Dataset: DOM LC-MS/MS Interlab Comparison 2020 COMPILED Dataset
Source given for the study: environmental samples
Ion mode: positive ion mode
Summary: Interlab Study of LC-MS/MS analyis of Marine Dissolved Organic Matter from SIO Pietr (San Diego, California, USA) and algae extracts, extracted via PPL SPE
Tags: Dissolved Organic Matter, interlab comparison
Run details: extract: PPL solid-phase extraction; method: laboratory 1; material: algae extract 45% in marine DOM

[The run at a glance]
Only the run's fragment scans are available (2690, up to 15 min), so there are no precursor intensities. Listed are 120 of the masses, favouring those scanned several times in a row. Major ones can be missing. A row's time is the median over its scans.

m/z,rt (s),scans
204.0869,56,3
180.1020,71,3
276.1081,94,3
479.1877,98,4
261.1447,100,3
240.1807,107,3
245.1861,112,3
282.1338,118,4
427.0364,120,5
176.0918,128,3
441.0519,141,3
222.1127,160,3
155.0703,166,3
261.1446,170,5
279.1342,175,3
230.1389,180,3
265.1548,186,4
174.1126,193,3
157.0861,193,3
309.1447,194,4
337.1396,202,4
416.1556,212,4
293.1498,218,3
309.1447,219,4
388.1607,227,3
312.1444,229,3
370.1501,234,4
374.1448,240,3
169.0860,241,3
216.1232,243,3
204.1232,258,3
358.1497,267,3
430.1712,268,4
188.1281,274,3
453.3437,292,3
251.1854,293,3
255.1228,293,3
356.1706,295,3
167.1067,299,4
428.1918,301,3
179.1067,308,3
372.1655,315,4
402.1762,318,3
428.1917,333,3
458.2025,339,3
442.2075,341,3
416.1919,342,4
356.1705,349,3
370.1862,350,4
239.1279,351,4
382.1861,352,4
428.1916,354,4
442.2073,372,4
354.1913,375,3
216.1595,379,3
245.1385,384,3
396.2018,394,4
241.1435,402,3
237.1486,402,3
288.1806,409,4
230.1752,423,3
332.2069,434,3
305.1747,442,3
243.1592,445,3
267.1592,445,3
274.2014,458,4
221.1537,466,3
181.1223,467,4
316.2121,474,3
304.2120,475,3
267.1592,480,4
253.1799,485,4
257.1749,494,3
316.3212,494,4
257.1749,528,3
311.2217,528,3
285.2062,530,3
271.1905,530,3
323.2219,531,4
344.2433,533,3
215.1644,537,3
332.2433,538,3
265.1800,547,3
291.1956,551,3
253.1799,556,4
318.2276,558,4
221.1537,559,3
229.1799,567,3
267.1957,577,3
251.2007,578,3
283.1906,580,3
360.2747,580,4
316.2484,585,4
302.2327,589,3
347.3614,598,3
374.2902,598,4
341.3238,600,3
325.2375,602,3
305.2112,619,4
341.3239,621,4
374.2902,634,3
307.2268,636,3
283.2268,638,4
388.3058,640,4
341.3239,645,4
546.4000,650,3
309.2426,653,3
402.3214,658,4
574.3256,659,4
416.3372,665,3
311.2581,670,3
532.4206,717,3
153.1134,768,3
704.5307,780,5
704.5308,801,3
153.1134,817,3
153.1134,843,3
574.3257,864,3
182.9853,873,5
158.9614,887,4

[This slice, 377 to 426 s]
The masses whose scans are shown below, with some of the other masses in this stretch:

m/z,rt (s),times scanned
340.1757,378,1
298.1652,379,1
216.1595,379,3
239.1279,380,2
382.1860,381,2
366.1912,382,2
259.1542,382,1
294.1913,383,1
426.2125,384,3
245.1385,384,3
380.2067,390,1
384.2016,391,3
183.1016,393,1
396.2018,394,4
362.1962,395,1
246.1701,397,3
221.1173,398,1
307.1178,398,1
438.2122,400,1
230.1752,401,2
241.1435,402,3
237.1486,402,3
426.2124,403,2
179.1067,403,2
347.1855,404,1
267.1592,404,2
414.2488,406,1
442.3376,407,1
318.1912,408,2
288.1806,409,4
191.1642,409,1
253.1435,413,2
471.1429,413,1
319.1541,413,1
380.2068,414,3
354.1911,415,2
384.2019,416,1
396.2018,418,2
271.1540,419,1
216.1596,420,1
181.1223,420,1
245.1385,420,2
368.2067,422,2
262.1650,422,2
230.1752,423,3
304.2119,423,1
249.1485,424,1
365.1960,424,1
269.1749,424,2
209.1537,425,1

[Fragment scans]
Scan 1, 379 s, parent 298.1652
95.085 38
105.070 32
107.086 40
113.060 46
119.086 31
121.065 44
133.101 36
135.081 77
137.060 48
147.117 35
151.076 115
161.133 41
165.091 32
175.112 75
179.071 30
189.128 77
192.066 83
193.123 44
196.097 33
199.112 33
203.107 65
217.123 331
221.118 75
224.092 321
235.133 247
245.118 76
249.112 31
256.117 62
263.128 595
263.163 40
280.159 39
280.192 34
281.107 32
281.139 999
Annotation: Ion formula C15H24NO5+; adduct and structure open.
Peak assignments: 281.139 C15H21O5+; 263.128 C15H19O4+; 245.118 C15H17O3+; 235.133 C14H19O3+; 224.092 C11H14NO4+; 221.118 C13H17O3+; 217.123 C14H17O2+; 203.107 C13H15O2+; 193.123 C12H17O2+; 189.128 C13H17O+; 175.112 C12H15O+; 161.133 C12H17+; 151.076 C9H11O2+; 137.060 C8H9O2+; 135.081 C9H11O+; 121.065 C8H9O+; 113.060 C6H9O2+; 107.086 C8H11+

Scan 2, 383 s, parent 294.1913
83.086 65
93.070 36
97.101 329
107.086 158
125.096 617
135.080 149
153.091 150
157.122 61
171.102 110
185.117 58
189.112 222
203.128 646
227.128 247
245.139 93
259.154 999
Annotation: C13H28NO6+; most likely C13H24O6 as [M+NH4]+. No structure assigned.
Ranked candidates for C13H24O6 [M+NH4]+: 0.09 9-O-(2,3-dihydroxypropyl) 1-O-methyl nonanedioate, COC(=O)CCCCCCCC(=O)OCC(O)CO (in silico); 0.03 COC(=O)CCCCCCCC(=O)OC(CO)CO (in silico); 0.88 not listed
Peak assignments: 259.154 C13H23O5+; 245.139 C12H21O5+; 227.128 C12H19O4+; 203.128 C10H19O4+; 189.112 C9H17O4+; 185.117 C10H17O3+; 157.122 C9H17O2+; 153.091 C9H13O2+; 135.080 C9H11O+; 125.096 C8H13O+; 107.086 C8H11+; 97.101 C7H13+; 83.086 C6H11+

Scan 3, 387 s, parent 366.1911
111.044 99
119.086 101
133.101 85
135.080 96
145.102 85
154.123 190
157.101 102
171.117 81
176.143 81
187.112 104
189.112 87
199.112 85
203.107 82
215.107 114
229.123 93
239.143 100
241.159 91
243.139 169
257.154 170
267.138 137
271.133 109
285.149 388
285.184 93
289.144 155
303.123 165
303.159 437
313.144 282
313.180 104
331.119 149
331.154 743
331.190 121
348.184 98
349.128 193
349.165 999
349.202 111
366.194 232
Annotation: Ion formula C19H28NO6+; adduct and structure open.
Peak assignments: 366.194 C19H28NO6+ (precursor); 349.165 C19H25O6+; 331.154 C19H23O5+; 313.144 C19H21O4+; 303.159 C18H23O4+; 303.123 C17H19O5+; 289.144 C17H21O4+; 285.149 C18H21O3+; 271.133 C17H19O3+; 267.138 C18H19O2+; 257.154 C17H21O2+; 243.139 C16H19O2+; 241.159 C17H21O+; 239.143 C17H19O+; 229.123 C15H17O2+; 215.107 C14H15O2+; 203.107 C13H15O2+; 199.112 C14H15O+; 189.112 C9H17O4+; 187.112 C13H15O+; 176.143 C12H18N+; 171.117 C13H15+; 157.101 C12H13+; 154.123 C9H16NO+; 145.102 C11H13+; 135.080 C9H11O+; 133.101 C10H13+; 119.086 C9H11+; 111.044 C6H7O2+

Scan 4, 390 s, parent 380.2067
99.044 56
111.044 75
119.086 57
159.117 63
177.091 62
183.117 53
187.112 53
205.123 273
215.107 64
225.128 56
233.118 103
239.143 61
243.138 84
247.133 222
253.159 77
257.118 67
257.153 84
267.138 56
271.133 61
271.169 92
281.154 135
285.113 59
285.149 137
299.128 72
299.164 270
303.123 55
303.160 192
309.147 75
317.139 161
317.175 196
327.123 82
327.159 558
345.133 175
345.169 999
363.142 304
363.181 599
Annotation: C20H30NO6+; most likely C20H26O6 as [M+NH4]+. No structure assigned.
Peak assignments: 363.181 C20H27O6+; 345.169 C20H25O5+; 327.159 C20H23O4+; 317.175 C19H25O4+; 317.139 C18H21O5+; 303.160 C18H23O4+; 303.123 C17H19O5+; 299.164 C19H23O3+; 299.128 C18H19O4+; 285.149 C18H21O3+; 285.113 C17H17O4+; 281.154 C19H21O2+; 271.133 C17H19O3+; 267.138 C18H19O2+; 257.153 C17H21O2+; 253.159 C18H21O+; 247.133 C15H19O3+; 243.138 C16H19O2+; 239.143 C17H19O+; 233.118 C14H17O3+; 215.107 C14H15O2+; 205.123 C13H17O2+; 187.112 C13H15O+; 183.117 C14H15+; 177.091 C11H13O2+; 159.117 C12H15+; 119.086 C9H11+; 111.044 C6H7O2+; 99.044 C5H7O2+

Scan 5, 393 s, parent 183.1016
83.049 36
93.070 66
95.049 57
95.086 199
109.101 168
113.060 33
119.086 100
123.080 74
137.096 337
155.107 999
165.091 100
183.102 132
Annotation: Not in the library, but it fragments like Safranal (CC1=C(C=O)C(C)(C)CC=C1) offset by +31.9898 = +O2. So [M+H]+ of C10H14O3. Most simply two more oxygens, position undetermined. Treat the relationship as a lead only.
Peak assignments: 183.102 C10H15O3+ (precursor); 165.091 C10H13O2+; 155.107 C9H15O2+; 123.080 C8H11O+; 113.060 C6H9O2+; 109.101 C8H13+; 95.086 C7H11+; 93.070 C7H9+

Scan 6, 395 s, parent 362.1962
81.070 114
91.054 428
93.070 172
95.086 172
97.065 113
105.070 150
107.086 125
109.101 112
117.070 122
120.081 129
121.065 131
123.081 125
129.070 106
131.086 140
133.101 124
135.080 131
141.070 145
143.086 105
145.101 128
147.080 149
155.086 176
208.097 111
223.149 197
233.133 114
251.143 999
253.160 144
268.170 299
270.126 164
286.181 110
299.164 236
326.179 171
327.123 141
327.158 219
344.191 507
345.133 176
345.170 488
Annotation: Ion formula C20H28NO5+; adduct and structure open.
Peak assignments: 345.170 C20H25O5+; 327.158 C20H23O4+; 299.164 C19H23O3+; 286.181 C18H24NO2+; 270.126 C17H18O3+•; 268.170 C18H22NO+; 251.143 C18H19O+; 233.133 C18H17+; 223.149 C17H19+; 208.097 C11H14NO3+; 155.086 C12H11+; 147.080 C10H11O+; 145.101 C11H13+; 143.086 C11H11+; 141.070 C11H9+; 135.080 C9H11O+; 133.101 C10H13+; 131.086 C10H11+; 129.070 C10H9+; 123.081 C8H11O+; 121.065 C8H9O+; 120.081 C8H10N+; 117.070 C9H9+; 109.101 C8H13+; 107.086 C8H11+; 105.070 C8H9+; 97.065 C6H9O+; 95.086 C7H11+; 93.070 C7H9+; 91.054 C7H7+; 81.070 C6H9+

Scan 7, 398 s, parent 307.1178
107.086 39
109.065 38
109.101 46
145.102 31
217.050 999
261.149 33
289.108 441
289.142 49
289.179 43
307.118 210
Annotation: C16H19O6+; most likely C16H18O6 as [M+H]+. No structure assigned.
Peak assignments: 307.118 C16H19O6+ (precursor); 289.108 C16H17O5+; 217.050 C12H9O4+; 109.101 C8H13+

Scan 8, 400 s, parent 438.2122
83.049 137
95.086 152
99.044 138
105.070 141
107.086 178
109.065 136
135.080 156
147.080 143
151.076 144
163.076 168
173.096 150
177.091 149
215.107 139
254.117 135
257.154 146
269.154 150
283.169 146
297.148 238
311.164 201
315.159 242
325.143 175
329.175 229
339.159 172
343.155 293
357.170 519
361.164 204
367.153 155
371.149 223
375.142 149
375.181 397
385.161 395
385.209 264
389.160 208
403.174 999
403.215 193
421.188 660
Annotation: Ion formula C22H32NO8+; adduct and structure open.
Peak assignments: 403.174 C22H27O7+; 389.160 C21H25O7+; 385.209 C19H31NO7+•; 375.181 C21H27O6+; 371.149 C21H23O6+; 367.153 C22H23O5+; 361.164 C20H25O6+; 357.170 C21H25O5+; 343.155 C20H23O5+; 339.159 C21H23O4+; 329.175 C20H25O4+; 325.143 C20H21O4+; 315.159 C19H23O4+; 311.164 C20H23O3+; 297.148 C19H21O3+; 283.169 C19H23O2+; 269.154 C18H21O2+; 257.154 C17H21O2+; 215.107 C14H15O2+; 177.091 C11H13O2+; 173.096 C12H13O+; 163.076 C10H11O2+; 151.076 C9H11O2+; 147.080 C10H11O+; 135.080 C9H11O+; 109.065 C7H9O+; 107.086 C8H11+; 105.070 C8H9+; 99.044 C5H7O2+; 95.086 C7H11+; 83.049 C5H7O+

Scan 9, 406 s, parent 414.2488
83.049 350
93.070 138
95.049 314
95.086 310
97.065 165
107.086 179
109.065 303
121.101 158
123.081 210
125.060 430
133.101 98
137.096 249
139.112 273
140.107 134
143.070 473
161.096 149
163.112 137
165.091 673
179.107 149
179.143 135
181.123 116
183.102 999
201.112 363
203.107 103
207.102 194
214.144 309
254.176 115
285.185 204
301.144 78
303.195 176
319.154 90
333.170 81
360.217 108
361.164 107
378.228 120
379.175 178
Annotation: C21H36NO7+; most likely C21H35NO7 as [M+H]+. No structure assigned.
Peak assignments: 378.228 C21H32NO5+; 360.217 C21H30NO4+; 333.170 C19H25O5+; 319.154 C18H23O5+; 303.195 C19H27O3+; 301.144 C18H21O4+; 285.185 C19H25O2+; 254.176 C14H24NO3+; 214.144 C11H20NO3+; 207.102 C12H15O3+; 203.107 C13H15O2+; 201.112 C10H17O4+; 183.102 C10H15O3+; 181.123 C11H17O2+; 179.143 C12H19O+; 179.107 C11H15O2+; 165.091 C10H13O2+; 163.112 C11H15O+; 161.096 C11H13O+; 143.070 C7H11O3+; 140.107 C8H14NO+; 139.112 C9H15O+; 137.096 C9H13O+; 133.101 C10H13+; 125.060 C7H9O2+; 123.081 C8H11O+; 109.065 C7H9O+; 107.086 C8H11+; 97.065 C6H9O+; 95.086 C7H11+; 95.049 C6H7O+; 93.070 C7H9+; 83.049 C5H7O+

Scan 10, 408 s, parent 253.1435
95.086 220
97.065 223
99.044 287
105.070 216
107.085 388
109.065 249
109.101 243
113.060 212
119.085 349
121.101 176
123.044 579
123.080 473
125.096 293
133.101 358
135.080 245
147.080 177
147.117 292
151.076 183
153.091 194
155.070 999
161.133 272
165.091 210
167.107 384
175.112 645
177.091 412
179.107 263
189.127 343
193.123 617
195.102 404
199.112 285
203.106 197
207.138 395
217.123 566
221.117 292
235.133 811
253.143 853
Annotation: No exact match. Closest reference: artemisinin, CC1CCC2C(C)C(=O)OC3OC4(C)CCC1C32OO4 ([M+H-H2O]+ 265.1434), shifted by -12.0000 (-C). That gives C14H21O4+. The link is tentative.
Peak assignments: 253.143 C14H21O4+ (precursor); 235.133 C14H19O3+; 217.123 C14H17O2+; 207.138 C13H19O2+; 199.112 C14H15O+; 195.102 C11H15O3+; 193.123 C12H17O2+; 189.127 C13H17O+; 179.107 C11H15O2+; 177.091 C11H13O2+; 175.112 C12H15O+; 167.107 C10H15O2+; 165.091 C10H13O2+; 161.133 C12H17+; 153.091 C9H13O2+; 151.076 C9H11O2+; 147.117 C11H15+; 147.080 C10H11O+; 135.080 C9H11O+; 133.101 C10H13+; 123.080 C8H11O+; 119.085 C9H11+; 113.060 C6H9O2+; 109.101 C8H13+; 109.065 C7H9O+; 107.085 C8H11+; 105.070 C8H9+; 99.044 C5H7O2+; 97.065 C6H9O+; 95.086 C7H11+

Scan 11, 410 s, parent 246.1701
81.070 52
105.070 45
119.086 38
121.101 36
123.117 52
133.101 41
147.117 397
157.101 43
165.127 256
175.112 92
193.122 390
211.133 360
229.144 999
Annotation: Probably FA 12:2;O2, C12H20O4, as [M+NH4]+.
Peak assignments: 229.144 C12H21O4+; 211.133 C12H19O3+; 193.122 C12H17O2+; 175.112 C12H15O+; 165.127 C11H17O+; 157.101 C12H13+; 147.117 C11H15+; 133.101 C10H13+; 123.117 C9H15+; 105.070 C8H9+; 81.070 C6H9+

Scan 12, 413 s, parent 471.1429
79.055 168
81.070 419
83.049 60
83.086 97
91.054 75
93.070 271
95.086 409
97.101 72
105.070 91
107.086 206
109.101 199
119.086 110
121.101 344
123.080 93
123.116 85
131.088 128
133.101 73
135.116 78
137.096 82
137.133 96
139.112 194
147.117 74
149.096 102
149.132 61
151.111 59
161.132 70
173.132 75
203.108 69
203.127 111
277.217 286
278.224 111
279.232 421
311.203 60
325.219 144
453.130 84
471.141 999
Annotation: Low-mass fragments fit 149.132 C11H17+, 149.096 C10H13O+, 147.117 C11H15+, 139.112 C9H15O+, 137.133 C10H17+, 137.096 C9H13O+, 123.080 C8H11O+, 119.086 C9H11+, 109.101 C8H13+, 107.086 C8H11+, 105.070 C8H9+, 97.101 C7H13+, 95.086 C7H11+, 93.070 C7H9+, 91.054 C7H7+, 83.086 C6H11+, 83.049 C5H7O+, 81.070 C6H9+, 79.055 C6H7+. Possible markers: 91.054 (benzyl or tropylium).

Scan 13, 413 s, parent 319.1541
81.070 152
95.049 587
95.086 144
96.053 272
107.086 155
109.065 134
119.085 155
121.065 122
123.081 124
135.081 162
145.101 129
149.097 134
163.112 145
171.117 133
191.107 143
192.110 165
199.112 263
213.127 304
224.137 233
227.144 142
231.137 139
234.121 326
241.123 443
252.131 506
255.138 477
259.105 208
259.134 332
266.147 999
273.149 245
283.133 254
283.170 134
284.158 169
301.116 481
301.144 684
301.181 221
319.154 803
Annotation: Ion formula C18H23O5+; adduct and structure open.
Ranked candidates for C18H22O5 [M+H]+: 0.10 Laurycolactone A, CC1=CC(=O)C2(C)C1CC(=O)C1(C)C3C(=O)OC(C3C)C(O)C21; 0.90 not listed
Peak assignments: 319.154 C18H23O5+ (precursor); 301.144 C18H21O4+; 283.133 C18H19O3+; 273.149 C17H21O3+; 259.134 C16H19O3+; 255.138 C17H19O2+; 241.123 C16H17O2+; 227.144 C16H19O+; 213.127 C15H17O+; 199.112 C14H15O+; 191.107 C12H15O2+; 171.117 C13H15+; 163.112 C11H15O+; 149.097 C10H13O+; 145.101 C11H13+; 135.081 C9H11O+; 123.081 C8H11O+; 121.065 C8H9O+; 119.085 C9H11+; 109.065 C7H9O+; 107.086 C8H11+; 95.086 C7H11+; 95.049 C6H7O+; 81.070 C6H9+

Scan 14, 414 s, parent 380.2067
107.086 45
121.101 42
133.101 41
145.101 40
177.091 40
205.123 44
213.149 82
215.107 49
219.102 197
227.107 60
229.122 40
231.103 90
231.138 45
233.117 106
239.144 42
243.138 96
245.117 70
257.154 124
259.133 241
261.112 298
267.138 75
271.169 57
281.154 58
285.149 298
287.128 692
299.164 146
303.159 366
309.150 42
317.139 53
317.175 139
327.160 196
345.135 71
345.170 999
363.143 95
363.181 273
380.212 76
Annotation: C20H30NO6+; most likely C20H26O6 as [M+NH4]+. No structure assigned.
Peak assignments: 363.181 C20H27O6+; 345.170 C20H25O5+; 327.160 C20H23O4+; 317.175 C19H25O4+; 317.139 C18H21O5+; 303.159 C18H23O4+; 299.164 C19H23O3+; 287.128 C17H19O4+; 285.149 C18H21O3+; 281.154 C19H21O2+; 271.169 C18H23O2+; 267.138 C18H19O2+; 261.112 C15H17O4+; 259.133 C16H19O3+; 257.154 C17H21O2+; 245.117 C15H17O3+; 243.138 C16H19O2+; 239.144 C17H19O+; 233.117 C14H17O3+; 231.138 C15H19O2+; 231.103 C14H15O3+; 229.122 C15H17O2+; 219.102 C13H15O3+; 215.107 C14H15O2+; 213.149 C12H21O3+; 205.123 C13H17O2+; 177.091 C11H13O2+; 145.101 C11H13+; 133.101 C10H13+; 107.086 C8H11+

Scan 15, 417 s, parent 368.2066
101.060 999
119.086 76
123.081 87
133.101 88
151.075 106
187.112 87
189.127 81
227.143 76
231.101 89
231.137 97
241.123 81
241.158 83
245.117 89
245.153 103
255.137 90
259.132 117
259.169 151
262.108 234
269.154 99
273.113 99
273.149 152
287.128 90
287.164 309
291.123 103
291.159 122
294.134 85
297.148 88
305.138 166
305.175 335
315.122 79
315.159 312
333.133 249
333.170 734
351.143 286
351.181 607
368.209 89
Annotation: C19H30NO6+; most likely C19H26O6 as [M+NH4]+. No structure assigned.
Peak assignments: 368.209 C19H30NO6+ (precursor); 351.181 C19H27O6+; 333.170 C19H25O5+; 315.159 C19H23O4+; 305.175 C18H25O4+; 305.138 C17H21O5+; 297.148 C19H21O3+; 294.134 C15H20NO5+; 291.159 C17H23O4+; 291.123 C16H19O5+; 287.164 C18H23O3+; 287.128 C17H19O4+; 273.149 C17H21O3+; 273.113 C16H17O4+; 269.154 C18H21O2+; 259.169 C17H23O2+; 259.132 C16H19O3+; 255.137 C17H19O2+; 241.158 C17H21O+; 241.123 C16H17O2+; 231.137 C15H19O2+; 227.143 C16H19O+; 189.127 C13H17O+; 187.112 C13H15O+; 151.075 C9H11O2+; 133.101 C10H13+; 123.081 C8H11O+; 119.086 C9H11+; 101.060 C5H9O2+

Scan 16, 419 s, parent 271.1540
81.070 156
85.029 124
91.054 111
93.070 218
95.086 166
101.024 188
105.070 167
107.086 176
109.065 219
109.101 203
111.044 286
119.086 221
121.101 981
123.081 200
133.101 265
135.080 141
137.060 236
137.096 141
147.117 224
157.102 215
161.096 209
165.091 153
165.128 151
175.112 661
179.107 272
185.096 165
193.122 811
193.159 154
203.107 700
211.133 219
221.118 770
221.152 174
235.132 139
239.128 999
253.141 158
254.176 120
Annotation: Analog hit: a known compound | COC(=O)C1=CC(O)C23OOC1CC2(C)CCC3C(C)C | [M+H]+ | delta -26.0157 | -C2H2. So [M+H]+ of C14H22O5. The scaffold is a hypothesis.
Peak assignments: 239.128 C13H19O4+; 221.118 C13H17O3+; 203.107 C13H15O2+; 193.122 C12H17O2+; 179.107 C11H15O2+; 175.112 C12H15O+; 165.128 C11H17O+; 161.096 C11H13O+; 147.117 C11H15+; 137.060 C8H9O2+; 135.080 C9H11O+; 133.101 C10H13+; 123.081 C8H11O+; 119.086 C9H11+; 109.101 C8H13+; 109.065 C7H9O+; 107.086 C8H11+; 105.070 C8H9+; 95.086 C7H11+; 93.070 C7H9+; 91.054 C7H7+; 81.070 C6H9+

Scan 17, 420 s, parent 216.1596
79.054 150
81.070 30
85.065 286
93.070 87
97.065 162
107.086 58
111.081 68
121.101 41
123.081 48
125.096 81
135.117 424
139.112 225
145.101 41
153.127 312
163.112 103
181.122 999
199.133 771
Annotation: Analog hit: gamma-Octanolactone | CCCCC1CCC(=O)O1 | [M+NH4]+ | delta +56.0262 | +C3H4O. That gives C11H18O3 ([M+NH4]+). The link is tentative.
Peak assignments: 199.133 C11H19O3+; 181.122 C11H17O2+; 163.112 C11H15O+; 153.127 C10H17O+; 139.112 C9H15O+; 125.096 C8H13O+; 123.081 C8H11O+; 111.081 C7H11O+; 107.086 C8H11+; 85.065 C5H9O+; 81.070 C6H9+; 79.054 C6H7+

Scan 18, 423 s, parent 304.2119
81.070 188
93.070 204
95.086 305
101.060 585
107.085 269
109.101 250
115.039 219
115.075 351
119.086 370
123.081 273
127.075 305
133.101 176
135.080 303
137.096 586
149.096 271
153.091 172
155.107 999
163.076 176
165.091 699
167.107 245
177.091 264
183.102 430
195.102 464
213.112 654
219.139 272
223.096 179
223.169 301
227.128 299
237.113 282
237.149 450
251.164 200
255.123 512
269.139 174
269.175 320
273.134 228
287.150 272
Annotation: C15H30NO5+; most likely C15H26O5 as [M+NH4]+. No structure assigned.
Peak assignments: 269.175 C15H25O4+; 251.164 C15H23O3+; 237.149 C14H21O3+; 227.128 C12H19O4+; 223.169 C14H23O2+; 219.139 C14H19O2+; 167.107 C10H15O2+; 165.091 C10H13O2+; 163.076 C10H11O2+; 155.107 C9H15O2+; 153.091 C9H13O2+; 149.096 C10H13O+; 137.096 C9H13O+; 135.080 C9H11O+; 133.101 C10H13+; 127.075 C7H11O2+; 123.081 C8H11O+; 119.086 C9H11+; 115.075 C6H11O2+; 115.039 C5H7O3+; 109.101 C8H13+; 107.085 C8H11+; 101.060 C5H9O2+; 95.086 C7H11+; 93.070 C7H9+; 81.070 C6H9+

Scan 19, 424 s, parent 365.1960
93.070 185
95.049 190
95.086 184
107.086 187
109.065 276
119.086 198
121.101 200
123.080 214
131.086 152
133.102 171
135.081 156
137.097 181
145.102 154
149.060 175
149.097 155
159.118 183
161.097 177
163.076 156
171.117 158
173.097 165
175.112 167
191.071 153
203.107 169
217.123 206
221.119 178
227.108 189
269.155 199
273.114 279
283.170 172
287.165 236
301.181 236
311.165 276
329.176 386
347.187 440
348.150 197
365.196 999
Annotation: Ion formula C20H29O6+; adduct and structure open.
Peak assignments: 365.196 C20H29O6+ (precursor); 329.176 C20H25O4+; 311.165 C20H23O3+; 287.165 C18H23O3+; 283.170 C19H23O2+; 217.123 C14H17O2+; 203.107 C13H15O2+; 191.071 C11H11O3+; 175.112 C12H15O+; 173.097 C12H13O+; 171.117 C13H15+; 163.076 C10H11O2+; 161.097 C11H13O+; 159.118 C12H15+; 149.097 C10H13O+; 149.060 C9H9O2+; 145.102 C11H13+; 137.097 C9H13O+; 135.081 C9H11O+; 133.102 C10H13+; 131.086 C10H11+; 123.080 C8H11O+; 119.086 C9H11+; 109.065 C7H9O+; 107.086 C8H11+; 95.086 C7H11+; 95.049 C6H7O+; 93.070 C7H9+

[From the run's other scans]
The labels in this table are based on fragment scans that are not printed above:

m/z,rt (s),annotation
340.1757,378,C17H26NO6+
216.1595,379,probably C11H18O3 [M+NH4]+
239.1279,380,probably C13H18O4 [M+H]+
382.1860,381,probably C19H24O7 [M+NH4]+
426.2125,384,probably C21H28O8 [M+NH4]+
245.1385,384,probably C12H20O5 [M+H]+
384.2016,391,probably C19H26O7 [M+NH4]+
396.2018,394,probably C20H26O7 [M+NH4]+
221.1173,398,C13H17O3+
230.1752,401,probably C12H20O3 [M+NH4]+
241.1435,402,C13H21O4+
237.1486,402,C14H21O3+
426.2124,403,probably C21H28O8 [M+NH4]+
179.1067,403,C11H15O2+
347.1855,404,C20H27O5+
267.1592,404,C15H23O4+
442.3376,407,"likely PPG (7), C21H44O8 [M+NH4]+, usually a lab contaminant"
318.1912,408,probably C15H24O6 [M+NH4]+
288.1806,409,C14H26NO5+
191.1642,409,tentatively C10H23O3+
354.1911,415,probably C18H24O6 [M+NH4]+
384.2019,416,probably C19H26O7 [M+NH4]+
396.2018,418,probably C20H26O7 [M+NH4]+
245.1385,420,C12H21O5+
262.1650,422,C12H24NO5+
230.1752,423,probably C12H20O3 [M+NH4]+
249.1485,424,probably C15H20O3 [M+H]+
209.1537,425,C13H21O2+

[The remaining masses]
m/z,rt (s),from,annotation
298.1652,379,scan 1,C15H24NO5+
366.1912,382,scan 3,C19H28NO6+
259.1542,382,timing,probably [M+H-H2O]+ of the molecule that gives 294.1913 (C13H24O6)
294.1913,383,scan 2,probably C13H24O6 [M+NH4]+
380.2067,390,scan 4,probably C20H26O6 [M+NH4]+
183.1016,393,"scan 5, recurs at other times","probably C10H14O3 [M+H]+ (perhaps background, or a peak's tail)"
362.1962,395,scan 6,C20H28NO5+
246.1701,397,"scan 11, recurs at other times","likely FA 12:2;O2, C12H20O4 [M+NH4]+ (perhaps background, or a peak's tail)"
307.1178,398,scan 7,probably C16H18O6 [M+H]+
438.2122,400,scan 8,C22H32NO8+
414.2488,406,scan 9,probably C21H35NO7 [M+H]+
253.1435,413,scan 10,C14H21O4+
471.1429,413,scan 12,no label
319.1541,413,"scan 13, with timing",probably [M+H-H2O]+ of the molecule that gives 354.1911 (C18H24O6)
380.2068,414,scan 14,probably C20H26O6 [M+NH4]+
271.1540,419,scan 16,probably C14H22O5 [M+H]+
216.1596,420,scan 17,probably C11H18O3 [M+NH4]+
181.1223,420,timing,probably [M+H-H2O]+ of the molecule that gives 216.1596 (C11H18O3)
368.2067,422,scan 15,probably C19H26O6 [M+NH4]+
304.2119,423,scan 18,probably C15H26O5 [M+NH4]+
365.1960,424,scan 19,C20H29O6+
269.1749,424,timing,probably [M+H-H2O]+ of the molecule that gives 304.2119 (C15H26O5)

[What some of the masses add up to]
- At 383 s, 2 masses probably come from one molecule, C13H24O6: 294.1913 [M+NH4]+ and 259.1542 [M+H-H2O]+.
- At 415 s, 2 masses probably come from one molecule, C18H24O6: 354.1911 [M+NH4]+ and 319.1541 [M+H-H2O]+.
- At 420 s, 2 masses probably come from one molecule, C11H18O3: 216.1596 [M+NH4]+ and 181.1223 [M+H-H2O]+.
- At 423 s, 2 masses probably come from one molecule, C15H26O5: 304.2119 [M+NH4]+ and 269.1749 [M+H-H2O]+.